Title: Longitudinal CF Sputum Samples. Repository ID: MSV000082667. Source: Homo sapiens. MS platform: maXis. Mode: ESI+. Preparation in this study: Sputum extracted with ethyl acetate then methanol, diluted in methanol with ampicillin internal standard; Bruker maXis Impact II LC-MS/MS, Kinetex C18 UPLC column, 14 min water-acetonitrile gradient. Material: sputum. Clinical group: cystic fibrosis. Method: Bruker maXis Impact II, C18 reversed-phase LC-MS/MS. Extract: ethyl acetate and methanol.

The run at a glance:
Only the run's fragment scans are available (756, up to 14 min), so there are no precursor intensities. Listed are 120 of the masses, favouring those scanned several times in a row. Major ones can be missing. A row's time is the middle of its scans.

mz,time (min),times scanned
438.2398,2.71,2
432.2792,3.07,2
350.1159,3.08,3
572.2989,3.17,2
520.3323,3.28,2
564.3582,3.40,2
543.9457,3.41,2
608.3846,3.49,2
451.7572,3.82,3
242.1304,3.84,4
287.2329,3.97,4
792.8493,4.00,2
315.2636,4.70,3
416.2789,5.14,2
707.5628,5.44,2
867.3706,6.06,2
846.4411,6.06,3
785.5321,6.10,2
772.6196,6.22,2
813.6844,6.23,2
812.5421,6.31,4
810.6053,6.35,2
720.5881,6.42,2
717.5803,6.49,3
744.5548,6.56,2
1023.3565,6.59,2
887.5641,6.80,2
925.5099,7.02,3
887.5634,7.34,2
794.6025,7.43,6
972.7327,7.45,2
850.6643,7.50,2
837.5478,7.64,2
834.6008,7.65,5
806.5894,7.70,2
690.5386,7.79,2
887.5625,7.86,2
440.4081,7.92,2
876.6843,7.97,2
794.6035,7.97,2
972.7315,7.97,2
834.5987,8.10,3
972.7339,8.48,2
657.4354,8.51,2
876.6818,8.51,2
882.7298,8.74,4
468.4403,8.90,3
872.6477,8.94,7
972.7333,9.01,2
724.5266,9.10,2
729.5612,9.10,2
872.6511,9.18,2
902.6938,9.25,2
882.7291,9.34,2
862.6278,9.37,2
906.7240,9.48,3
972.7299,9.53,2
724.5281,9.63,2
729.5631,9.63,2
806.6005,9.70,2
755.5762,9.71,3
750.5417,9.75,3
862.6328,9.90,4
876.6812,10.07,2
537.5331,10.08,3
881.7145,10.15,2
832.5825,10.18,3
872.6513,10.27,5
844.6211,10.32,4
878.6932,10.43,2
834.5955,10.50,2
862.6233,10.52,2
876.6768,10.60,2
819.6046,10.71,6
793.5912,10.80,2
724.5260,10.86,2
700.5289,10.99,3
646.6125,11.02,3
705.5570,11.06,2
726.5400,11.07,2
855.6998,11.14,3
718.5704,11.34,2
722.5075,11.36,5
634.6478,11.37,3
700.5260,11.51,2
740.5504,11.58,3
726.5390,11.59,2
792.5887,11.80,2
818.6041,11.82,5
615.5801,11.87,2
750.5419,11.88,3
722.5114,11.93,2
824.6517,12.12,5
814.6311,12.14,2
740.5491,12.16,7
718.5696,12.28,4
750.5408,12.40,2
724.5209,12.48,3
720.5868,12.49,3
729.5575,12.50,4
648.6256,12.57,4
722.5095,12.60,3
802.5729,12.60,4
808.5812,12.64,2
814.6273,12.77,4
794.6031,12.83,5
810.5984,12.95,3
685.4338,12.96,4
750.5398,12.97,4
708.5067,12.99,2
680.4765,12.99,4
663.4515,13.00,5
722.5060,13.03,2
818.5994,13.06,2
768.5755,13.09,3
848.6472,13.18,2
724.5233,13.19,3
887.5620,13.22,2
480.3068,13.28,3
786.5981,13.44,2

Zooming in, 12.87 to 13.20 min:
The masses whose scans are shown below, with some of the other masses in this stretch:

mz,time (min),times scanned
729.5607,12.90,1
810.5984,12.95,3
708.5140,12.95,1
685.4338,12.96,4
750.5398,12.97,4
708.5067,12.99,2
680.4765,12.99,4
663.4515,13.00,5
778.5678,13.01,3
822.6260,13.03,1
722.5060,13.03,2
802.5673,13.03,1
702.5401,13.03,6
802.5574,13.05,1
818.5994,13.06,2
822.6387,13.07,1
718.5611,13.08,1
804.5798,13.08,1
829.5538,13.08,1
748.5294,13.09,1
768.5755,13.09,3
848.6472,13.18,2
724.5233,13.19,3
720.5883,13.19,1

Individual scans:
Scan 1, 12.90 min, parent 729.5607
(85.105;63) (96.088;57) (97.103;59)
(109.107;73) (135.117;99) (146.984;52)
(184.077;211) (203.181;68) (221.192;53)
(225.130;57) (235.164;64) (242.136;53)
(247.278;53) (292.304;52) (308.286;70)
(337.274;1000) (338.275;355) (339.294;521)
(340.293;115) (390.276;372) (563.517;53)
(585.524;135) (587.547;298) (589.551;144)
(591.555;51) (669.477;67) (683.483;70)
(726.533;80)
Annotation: A weak lead: PE O-36:3, C41H78NO7P, [M+H]+. The selected precursor is its M+1 isotope peak. Estimated probability 0.65.

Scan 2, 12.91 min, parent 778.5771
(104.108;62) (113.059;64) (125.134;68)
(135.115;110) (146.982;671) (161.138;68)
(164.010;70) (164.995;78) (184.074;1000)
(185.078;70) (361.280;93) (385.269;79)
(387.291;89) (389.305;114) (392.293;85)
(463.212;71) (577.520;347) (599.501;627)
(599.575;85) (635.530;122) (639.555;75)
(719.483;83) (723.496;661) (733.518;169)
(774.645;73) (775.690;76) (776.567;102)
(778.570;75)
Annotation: Best ion formula, uncertain: C45H81NO7P+.
Annotated peaks: m/z 104.108 C5H14NO+ | m/z 113.059 C6H9O2+ | m/z 125.134 C9H17+ | m/z 135.115 C10H15+ | m/z 164.010 C4H7NO4P+ | m/z 164.995 C4H6O5P+ | m/z 385.269 C18H42O6P+ | m/z 387.291 C25H39O3+ | m/z 389.305 C25H41O3+ | m/z 577.520 C37H69O4+ | m/z 599.501 C39H67O4+ | m/z 599.575 C41H75O2+ | m/z 733.518 C43H74O7P+ (loss of C2H7N)

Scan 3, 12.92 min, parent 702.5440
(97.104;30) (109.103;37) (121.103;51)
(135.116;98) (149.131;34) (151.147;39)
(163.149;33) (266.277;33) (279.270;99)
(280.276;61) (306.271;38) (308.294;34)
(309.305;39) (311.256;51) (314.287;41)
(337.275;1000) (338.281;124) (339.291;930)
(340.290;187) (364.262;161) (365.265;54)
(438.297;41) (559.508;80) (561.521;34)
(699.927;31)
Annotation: The ion is C39H77NO7P+. Estimated probability 0.99. Class: Glycerophospholipids.
Annotated peaks: m/z 135.116 C10H15+ | m/z 311.256 C19H35O3+ | m/z 337.275 C21H37O3+ | m/z 438.297 C21H45NO6P+ | m/z 559.508 C37H67O3+

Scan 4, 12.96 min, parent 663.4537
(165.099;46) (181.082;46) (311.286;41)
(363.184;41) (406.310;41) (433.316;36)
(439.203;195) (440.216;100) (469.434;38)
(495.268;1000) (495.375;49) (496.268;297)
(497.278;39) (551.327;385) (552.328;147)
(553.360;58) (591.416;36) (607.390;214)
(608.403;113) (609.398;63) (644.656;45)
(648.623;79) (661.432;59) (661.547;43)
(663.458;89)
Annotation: Formula C42H63O4P, ion [M+H]+. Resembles Tris(2,4-di-tert-butylphenyl)phosphate (CC(C)(C)c1ccc(OP(=O)(Oc2ccc(C(C)(C)C)cc2C(C)(C)C)Oc2ccc(C(C)(C)C)cc2C(C)(C)C)c(C(C)(C)C)c1) but not peak for peak; possibly an isomer. Class: Organic phosphoric acids and derivatives.
Annotated peaks: m/z 439.203 C26H32O4P+ | m/z 495.268 C30H40O4P+ | m/z 497.278 C30H42O4P+ | m/z 551.327 C34H48O4P+ | m/z 607.390 C38H56O4P+ (loss of C4H8) | m/z 663.458 C42H64O4P+ precursor

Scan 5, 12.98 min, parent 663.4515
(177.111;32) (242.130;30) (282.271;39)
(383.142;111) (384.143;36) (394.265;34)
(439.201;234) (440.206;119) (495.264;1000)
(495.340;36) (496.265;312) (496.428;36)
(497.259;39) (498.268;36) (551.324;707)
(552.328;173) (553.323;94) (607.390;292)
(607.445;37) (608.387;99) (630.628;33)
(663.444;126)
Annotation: [M+H]+ of Tris(2,4-di-tert-butylphenyl)phosphate (C42H63O4P); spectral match. CC(C)(C)c1ccc(OP(=O)(Oc2ccc(C(C)(C)C)cc2C(C)(C)C)Oc2ccc(C(C)(C)C)cc2C(C)(C)C)c(C(C)(C)C)c1. Belongs to Organic acids and derivatives > Organic phosphoric acids and derivatives.
Annotated peaks: m/z 383.142 C22H24O4P+ | m/z 439.201 C26H32O4P+ | m/z 495.264 C30H40O4P+ | m/z 607.390 C38H56O4P+ (loss of C4H8)

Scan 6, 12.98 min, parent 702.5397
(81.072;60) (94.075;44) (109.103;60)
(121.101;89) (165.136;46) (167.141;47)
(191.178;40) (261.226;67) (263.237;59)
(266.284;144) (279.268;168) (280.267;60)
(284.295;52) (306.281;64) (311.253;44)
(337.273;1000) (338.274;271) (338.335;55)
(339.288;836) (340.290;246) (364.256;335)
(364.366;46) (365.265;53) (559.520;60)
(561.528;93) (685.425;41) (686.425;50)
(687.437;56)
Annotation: Ion C39H77NO7P+, likely [M+H]+ of C39H76NO7P; structure open. Estimated probability 0.92. Class: Glycerophospholipids.
Annotated peaks: m/z 121.101 C9H13+ | m/z 263.237 C18H31O+ | m/z 266.284 C18H36N+ | m/z 279.268 C19H35O+ | m/z 284.295 C18H38NO+ | m/z 306.281 C20H36NO+ | m/z 337.273 C21H37O3+ | m/z 339.288 C21H39O3+ | m/z 365.265 C22H37O4+ | m/z 559.520 C34H72O3P+

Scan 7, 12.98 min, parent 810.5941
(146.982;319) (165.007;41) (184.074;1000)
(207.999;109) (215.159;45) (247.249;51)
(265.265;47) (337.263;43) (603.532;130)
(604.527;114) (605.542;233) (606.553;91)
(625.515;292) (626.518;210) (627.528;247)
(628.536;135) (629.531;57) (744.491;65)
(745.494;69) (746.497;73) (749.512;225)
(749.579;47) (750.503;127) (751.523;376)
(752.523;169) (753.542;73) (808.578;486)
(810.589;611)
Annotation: Precursor loses C3H9N to 751.523. No formula scored well. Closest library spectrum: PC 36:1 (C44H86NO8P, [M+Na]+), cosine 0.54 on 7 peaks; too weak to name it.

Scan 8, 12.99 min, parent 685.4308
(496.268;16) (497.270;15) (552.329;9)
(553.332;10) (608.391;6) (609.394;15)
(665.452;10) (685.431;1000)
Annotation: Appears at about the same time as scan 5, and together they fit one molecule, C42H63O4P, as [M+H]+ there and [M+Na]+ here. So this ion is probably C42H63NaO4P+.

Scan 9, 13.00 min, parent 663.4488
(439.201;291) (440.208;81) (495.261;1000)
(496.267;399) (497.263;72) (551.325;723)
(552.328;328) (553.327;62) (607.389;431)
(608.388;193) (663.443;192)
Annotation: The ion is C42H64O4P+. Estimated probability 0.95. Class: Organic phosphoric acids and derivatives.
Annotated peaks: m/z 439.201 C26H32O4P+ | m/z 495.261 C30H40O4P+ | m/z 551.325 C34H48O4P+ | m/z 607.389 C38H56O4P+ (loss of C4H8)

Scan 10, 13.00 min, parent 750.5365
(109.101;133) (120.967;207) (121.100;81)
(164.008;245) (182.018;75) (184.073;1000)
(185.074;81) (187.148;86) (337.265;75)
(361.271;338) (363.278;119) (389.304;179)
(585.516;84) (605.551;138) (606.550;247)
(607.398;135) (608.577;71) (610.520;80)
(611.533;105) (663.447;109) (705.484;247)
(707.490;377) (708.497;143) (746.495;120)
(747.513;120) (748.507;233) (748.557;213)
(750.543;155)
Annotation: Best ion formula, uncertain: C43H77NO7P+. Estimated probability 0.81. Class: Glycerophospholipids. This scan alone may not settle the call.
Annotated peaks: m/z 109.101 C8H13+ | m/z 120.967 C2H2O4P+ | m/z 121.100 C9H13+ | m/z 187.148 C14H19+ | m/z 361.271 C23H37O3+ | m/z 389.304 C25H41O3+ | m/z 605.551 C39H73O4+ | m/z 608.577 C42H74NO+ | m/z 705.484 C41H70O7P+ (loss of C2H7N) | m/z 708.497 C40H71NO7P+ (loss of C3H6) | m/z 750.543 C43H77NO7P+ precursor

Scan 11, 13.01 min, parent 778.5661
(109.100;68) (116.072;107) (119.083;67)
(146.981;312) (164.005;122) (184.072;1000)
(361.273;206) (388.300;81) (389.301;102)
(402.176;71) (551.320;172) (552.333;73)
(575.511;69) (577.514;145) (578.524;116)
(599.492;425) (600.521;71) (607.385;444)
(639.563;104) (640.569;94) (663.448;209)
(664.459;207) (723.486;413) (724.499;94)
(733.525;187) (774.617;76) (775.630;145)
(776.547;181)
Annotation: Best ion formula, uncertain: C45H81NO7P+. Estimated probability 0.79. Class: Glycerophospholipids. This scan alone may not settle the call.
Annotated peaks: m/z 109.100 C8H13+ | m/z 361.273 C23H37O3+ | m/z 389.301 C25H41O3+

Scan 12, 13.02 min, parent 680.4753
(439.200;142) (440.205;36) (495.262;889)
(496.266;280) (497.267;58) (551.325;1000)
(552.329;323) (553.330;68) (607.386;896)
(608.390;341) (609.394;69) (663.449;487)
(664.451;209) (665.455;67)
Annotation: Elutes with scan 5, and the two masses fit one molecule, C42H63O4P, as [M+H]+ there and [M+NH4]+ here. The ion is then C42H67NO4P+.
Annotated peaks: m/z 439.200 C26H32O4P+ | m/z 495.262 C30H40O4P+ | m/z 551.325 C34H48O4P+ | m/z 607.386 C38H56O4P+ (loss of C4H11N) | m/z 663.449 C42H64O4P+ (loss of NH3)

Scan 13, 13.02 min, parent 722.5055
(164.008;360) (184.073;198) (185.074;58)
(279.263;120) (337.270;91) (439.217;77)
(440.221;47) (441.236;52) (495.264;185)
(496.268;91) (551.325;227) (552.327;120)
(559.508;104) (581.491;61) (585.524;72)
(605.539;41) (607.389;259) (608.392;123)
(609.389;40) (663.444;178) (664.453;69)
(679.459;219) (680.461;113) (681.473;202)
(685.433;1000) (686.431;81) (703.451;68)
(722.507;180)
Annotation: Best ion formula, uncertain: C41H73NO7P+. This scan alone may not settle the call. Some main peaks are unassigned, so the spectrum may be mixed.

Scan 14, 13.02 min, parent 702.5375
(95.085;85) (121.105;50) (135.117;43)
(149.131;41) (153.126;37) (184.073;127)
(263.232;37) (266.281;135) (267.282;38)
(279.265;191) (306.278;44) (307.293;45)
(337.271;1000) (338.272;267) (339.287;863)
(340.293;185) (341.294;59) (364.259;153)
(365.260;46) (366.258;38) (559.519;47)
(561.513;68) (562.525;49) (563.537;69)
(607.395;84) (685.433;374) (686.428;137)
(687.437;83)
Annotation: The ion is C39H77NO7P+. Estimated probability 0.99. Class: Glycerophospholipids.
Annotated peaks: m/z 95.085 C7H11+ | m/z 135.117 C10H15+ | m/z 149.131 C11H17+ | m/z 266.281 C18H36N+ | m/z 279.265 C19H35O+ | m/z 306.278 C20H36NO+ | m/z 337.271 C21H37O3+ | m/z 339.287 C21H39O3+ | m/z 559.519 C34H72O3P+ | m/z 563.537 C37H71O3+

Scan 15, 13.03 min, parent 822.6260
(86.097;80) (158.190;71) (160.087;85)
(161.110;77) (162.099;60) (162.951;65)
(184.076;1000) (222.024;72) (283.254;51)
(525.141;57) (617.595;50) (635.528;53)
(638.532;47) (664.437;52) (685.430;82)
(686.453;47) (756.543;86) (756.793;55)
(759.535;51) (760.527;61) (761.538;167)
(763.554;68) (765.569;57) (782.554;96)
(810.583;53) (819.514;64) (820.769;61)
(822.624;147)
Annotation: Best ion formula, uncertain: C48H87NO7P+. The selected precursor is its M+2 isotope peak. Estimated probability 0.67.

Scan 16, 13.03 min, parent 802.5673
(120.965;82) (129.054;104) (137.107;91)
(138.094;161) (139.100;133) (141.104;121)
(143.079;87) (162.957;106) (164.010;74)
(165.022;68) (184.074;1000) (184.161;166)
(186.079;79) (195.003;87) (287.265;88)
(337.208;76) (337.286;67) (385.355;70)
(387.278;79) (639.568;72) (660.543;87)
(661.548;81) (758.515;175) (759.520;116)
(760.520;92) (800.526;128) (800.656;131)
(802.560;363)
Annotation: Best ion formula, uncertain: C47H81NO7P+. This scan alone may not settle the call. Estimated probability 0.70.
Annotated peaks: m/z 129.054 C6H9O3+ | m/z 164.010 C4H7NO4P+ | m/z 195.003 C5H8O6P+ | m/z 639.568 C43H75O3+ | m/z 660.543 C41H75NO3P+ | m/z 758.515 C44H73NO7P+ (loss of C3H8) | m/z 760.520 C44H75NO7P+ (loss of C3H6)

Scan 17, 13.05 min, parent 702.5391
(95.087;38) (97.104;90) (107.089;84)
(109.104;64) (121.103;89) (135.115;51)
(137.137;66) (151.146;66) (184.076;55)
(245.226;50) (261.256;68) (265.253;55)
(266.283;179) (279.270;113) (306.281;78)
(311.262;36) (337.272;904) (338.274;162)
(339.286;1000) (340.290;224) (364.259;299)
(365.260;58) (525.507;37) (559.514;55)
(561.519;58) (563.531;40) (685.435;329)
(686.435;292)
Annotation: The ion is C39H77NO7P+. Estimated probability 0.99. Class: Glycerophospholipids.
Annotated peaks: m/z 135.115 C10H15+ | m/z 245.226 C18H29+ | m/z 261.256 C19H33+ | m/z 265.253 C18H33O+ | m/z 266.283 C18H36N+ | m/z 279.270 C19H35O+ | m/z 306.281 C20H36NO+ | m/z 337.272 C21H37O3+ | m/z 339.286 C21H39O3+ | m/z 364.259 C18H39NO4P+ | m/z 561.519 C37H69O3+

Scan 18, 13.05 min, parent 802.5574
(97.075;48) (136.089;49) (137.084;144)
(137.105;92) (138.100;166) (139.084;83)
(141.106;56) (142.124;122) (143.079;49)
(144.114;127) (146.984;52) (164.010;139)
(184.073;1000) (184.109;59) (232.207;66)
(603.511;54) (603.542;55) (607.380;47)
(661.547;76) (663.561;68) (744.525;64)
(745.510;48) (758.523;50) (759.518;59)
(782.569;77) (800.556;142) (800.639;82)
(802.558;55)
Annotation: Best ion formula, uncertain: C43H81NO10P+. Estimated probability 0.59. Class: Glycerophospholipids.
Annotated peaks: m/z 146.984 C4H4O4P+ | m/z 164.010 C4H7NO4P+ | m/z 184.109 C6H19NO3P+ | m/z 232.207 C16H26N+ | m/z 759.518 C41H76O10P+ (loss of C2H5N)

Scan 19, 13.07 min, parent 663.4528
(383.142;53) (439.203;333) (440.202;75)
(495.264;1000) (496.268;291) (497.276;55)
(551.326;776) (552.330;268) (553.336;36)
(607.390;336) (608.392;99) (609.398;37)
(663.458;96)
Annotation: Tris(2,4-di-tert-butylphenyl)phosphate, C42H63O4P, [M+H]+, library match (level 2). SMILES CC(C)(C)c1ccc(OP(=O)(Oc2ccc(C(C)(C)C)cc2C(C)(C)C)Oc2ccc(C(C)(C)C)cc2C(C)(C)C)c(C(C)(C)C)c1. Compound class: Organic acids and derivatives / Organic phosphoric acids and derivatives.
Annotated peaks: m/z 383.142 C22H24O4P+ | m/z 439.203 C26H32O4P+ | m/z 495.264 C30H40O4P+ | m/z 497.276 C30H42O4P+ | m/z 551.326 C34H48O4P+ | m/z 607.390 C38H56O4P+ (loss of C4H8) | m/z 663.458 C42H64O4P+ precursor

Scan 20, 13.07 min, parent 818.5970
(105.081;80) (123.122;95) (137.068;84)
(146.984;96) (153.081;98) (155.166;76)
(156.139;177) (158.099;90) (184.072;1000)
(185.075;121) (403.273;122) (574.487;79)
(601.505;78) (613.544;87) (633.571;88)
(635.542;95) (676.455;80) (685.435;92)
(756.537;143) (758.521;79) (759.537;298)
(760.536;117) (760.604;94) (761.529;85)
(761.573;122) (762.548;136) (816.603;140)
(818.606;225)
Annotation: A weak lead: PC O-40:7, C48H84NO7P, [M+H]+. This scan alone may not settle the call. Estimated probability 0.68.
Annotated peaks: m/z 146.984 C4H4O4P+ | m/z 156.139 C9H18NO+ | m/z 635.542 C43H71O3+ | m/z 756.537 C45H75NO6P+ | m/z 759.537 C45H76O7P+ (loss of C3H9N) | m/z 762.548 C44H77NO7P+ (loss of C4H8)

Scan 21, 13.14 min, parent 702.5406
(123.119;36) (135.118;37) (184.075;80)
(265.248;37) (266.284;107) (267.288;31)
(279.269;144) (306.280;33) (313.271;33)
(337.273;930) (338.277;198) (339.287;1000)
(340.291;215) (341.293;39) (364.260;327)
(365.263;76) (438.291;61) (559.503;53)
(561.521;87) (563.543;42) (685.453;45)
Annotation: The ion is C39H77NO7P+. Estimated probability 1.00. Class: Glycerophospholipids.
Annotated peaks: m/z 266.284 C18H36N+ | m/z 279.269 C19H35O+ | m/z 337.273 C21H37O3+ | m/z 339.287 C21H39O3+ | m/z 561.521 C37H69O3+ | m/z 563.543 C37H71O3+

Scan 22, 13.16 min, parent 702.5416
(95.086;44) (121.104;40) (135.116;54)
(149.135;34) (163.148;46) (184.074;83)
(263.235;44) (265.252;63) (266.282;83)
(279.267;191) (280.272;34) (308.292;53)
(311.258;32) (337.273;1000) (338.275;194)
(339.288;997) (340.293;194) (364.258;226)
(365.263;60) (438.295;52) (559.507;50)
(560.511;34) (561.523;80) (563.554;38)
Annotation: The ion is C39H77NO7P+. Estimated probability 1.00. Class: Glycerophospholipids.
Annotated peaks: m/z 95.086 C7H11+ | m/z 135.116 C10H15+ | m/z 163.148 C12H19+ | m/z 263.235 C18H31O+ | m/z 265.252 C18H33O+ | m/z 266.282 C18H36N+ | m/z 279.267 C19H35O+ | m/z 308.292 C20H38NO+ | m/z 337.273 C21H37O3+ | m/z 339.288 C21H39O3+ | m/z 364.258 C18H39NO4P+ | m/z 438.295 C21H45NO6P+ | m/z 559.507 C37H67O3+ | m/z 561.523 C37H69O3+

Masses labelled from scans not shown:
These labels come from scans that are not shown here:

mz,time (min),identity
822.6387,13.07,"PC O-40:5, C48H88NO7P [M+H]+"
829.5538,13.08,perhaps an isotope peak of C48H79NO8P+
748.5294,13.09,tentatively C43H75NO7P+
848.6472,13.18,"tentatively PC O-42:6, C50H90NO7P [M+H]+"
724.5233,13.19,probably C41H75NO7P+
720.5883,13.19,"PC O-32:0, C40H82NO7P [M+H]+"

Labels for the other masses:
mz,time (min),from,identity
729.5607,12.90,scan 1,perhaps an isotope peak of C41H79NO7P+
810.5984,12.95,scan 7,unassigned
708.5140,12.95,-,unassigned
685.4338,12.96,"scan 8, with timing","probably [M+Na]+ of the molecule that gives 663.4515 (putatively Tris(2,4-di-tert-butylphenyl)phosphate), usually a lab contaminant"
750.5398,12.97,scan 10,tentatively C43H77NO7P+
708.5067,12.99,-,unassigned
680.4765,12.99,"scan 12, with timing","probably [M+NH4]+ of the molecule that gives 663.4515 (putatively Tris(2,4-di-tert-butylphenyl)phosphate), usually a lab contaminant"
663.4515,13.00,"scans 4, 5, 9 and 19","putatively Tris(2,4-di-tert-butylphenyl)phosphate, C42H63O4P [M+H]+, usually a lab contaminant"
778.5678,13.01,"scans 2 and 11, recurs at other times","tentatively C45H81NO7P+ (perhaps background, or a peak's tail)"
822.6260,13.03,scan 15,perhaps an isotope peak of C48H87NO7P+
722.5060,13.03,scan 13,tentatively C41H73NO7P+ (the spectrum may be mixed)
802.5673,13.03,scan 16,tentatively C47H81NO7P+
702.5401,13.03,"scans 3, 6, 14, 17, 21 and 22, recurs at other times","probably C39H76NO7P [M+H]+ (perhaps background, or a peak's tail)"
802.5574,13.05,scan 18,tentatively C43H81NO10P+
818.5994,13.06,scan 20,"tentatively PC O-40:7, C48H84NO7P [M+H]+"
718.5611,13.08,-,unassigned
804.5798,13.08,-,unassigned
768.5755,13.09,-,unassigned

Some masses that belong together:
- At 13.00 min, 3 masses probably come from one molecule, putatively Tris(2,4-di-tert-butylphenyl)phosphate (C42H63O4P), usually a lab contaminant: 663.4515 [M+H]+, 685.4338 [M+Na]+ and 680.4765 [M+NH4]+.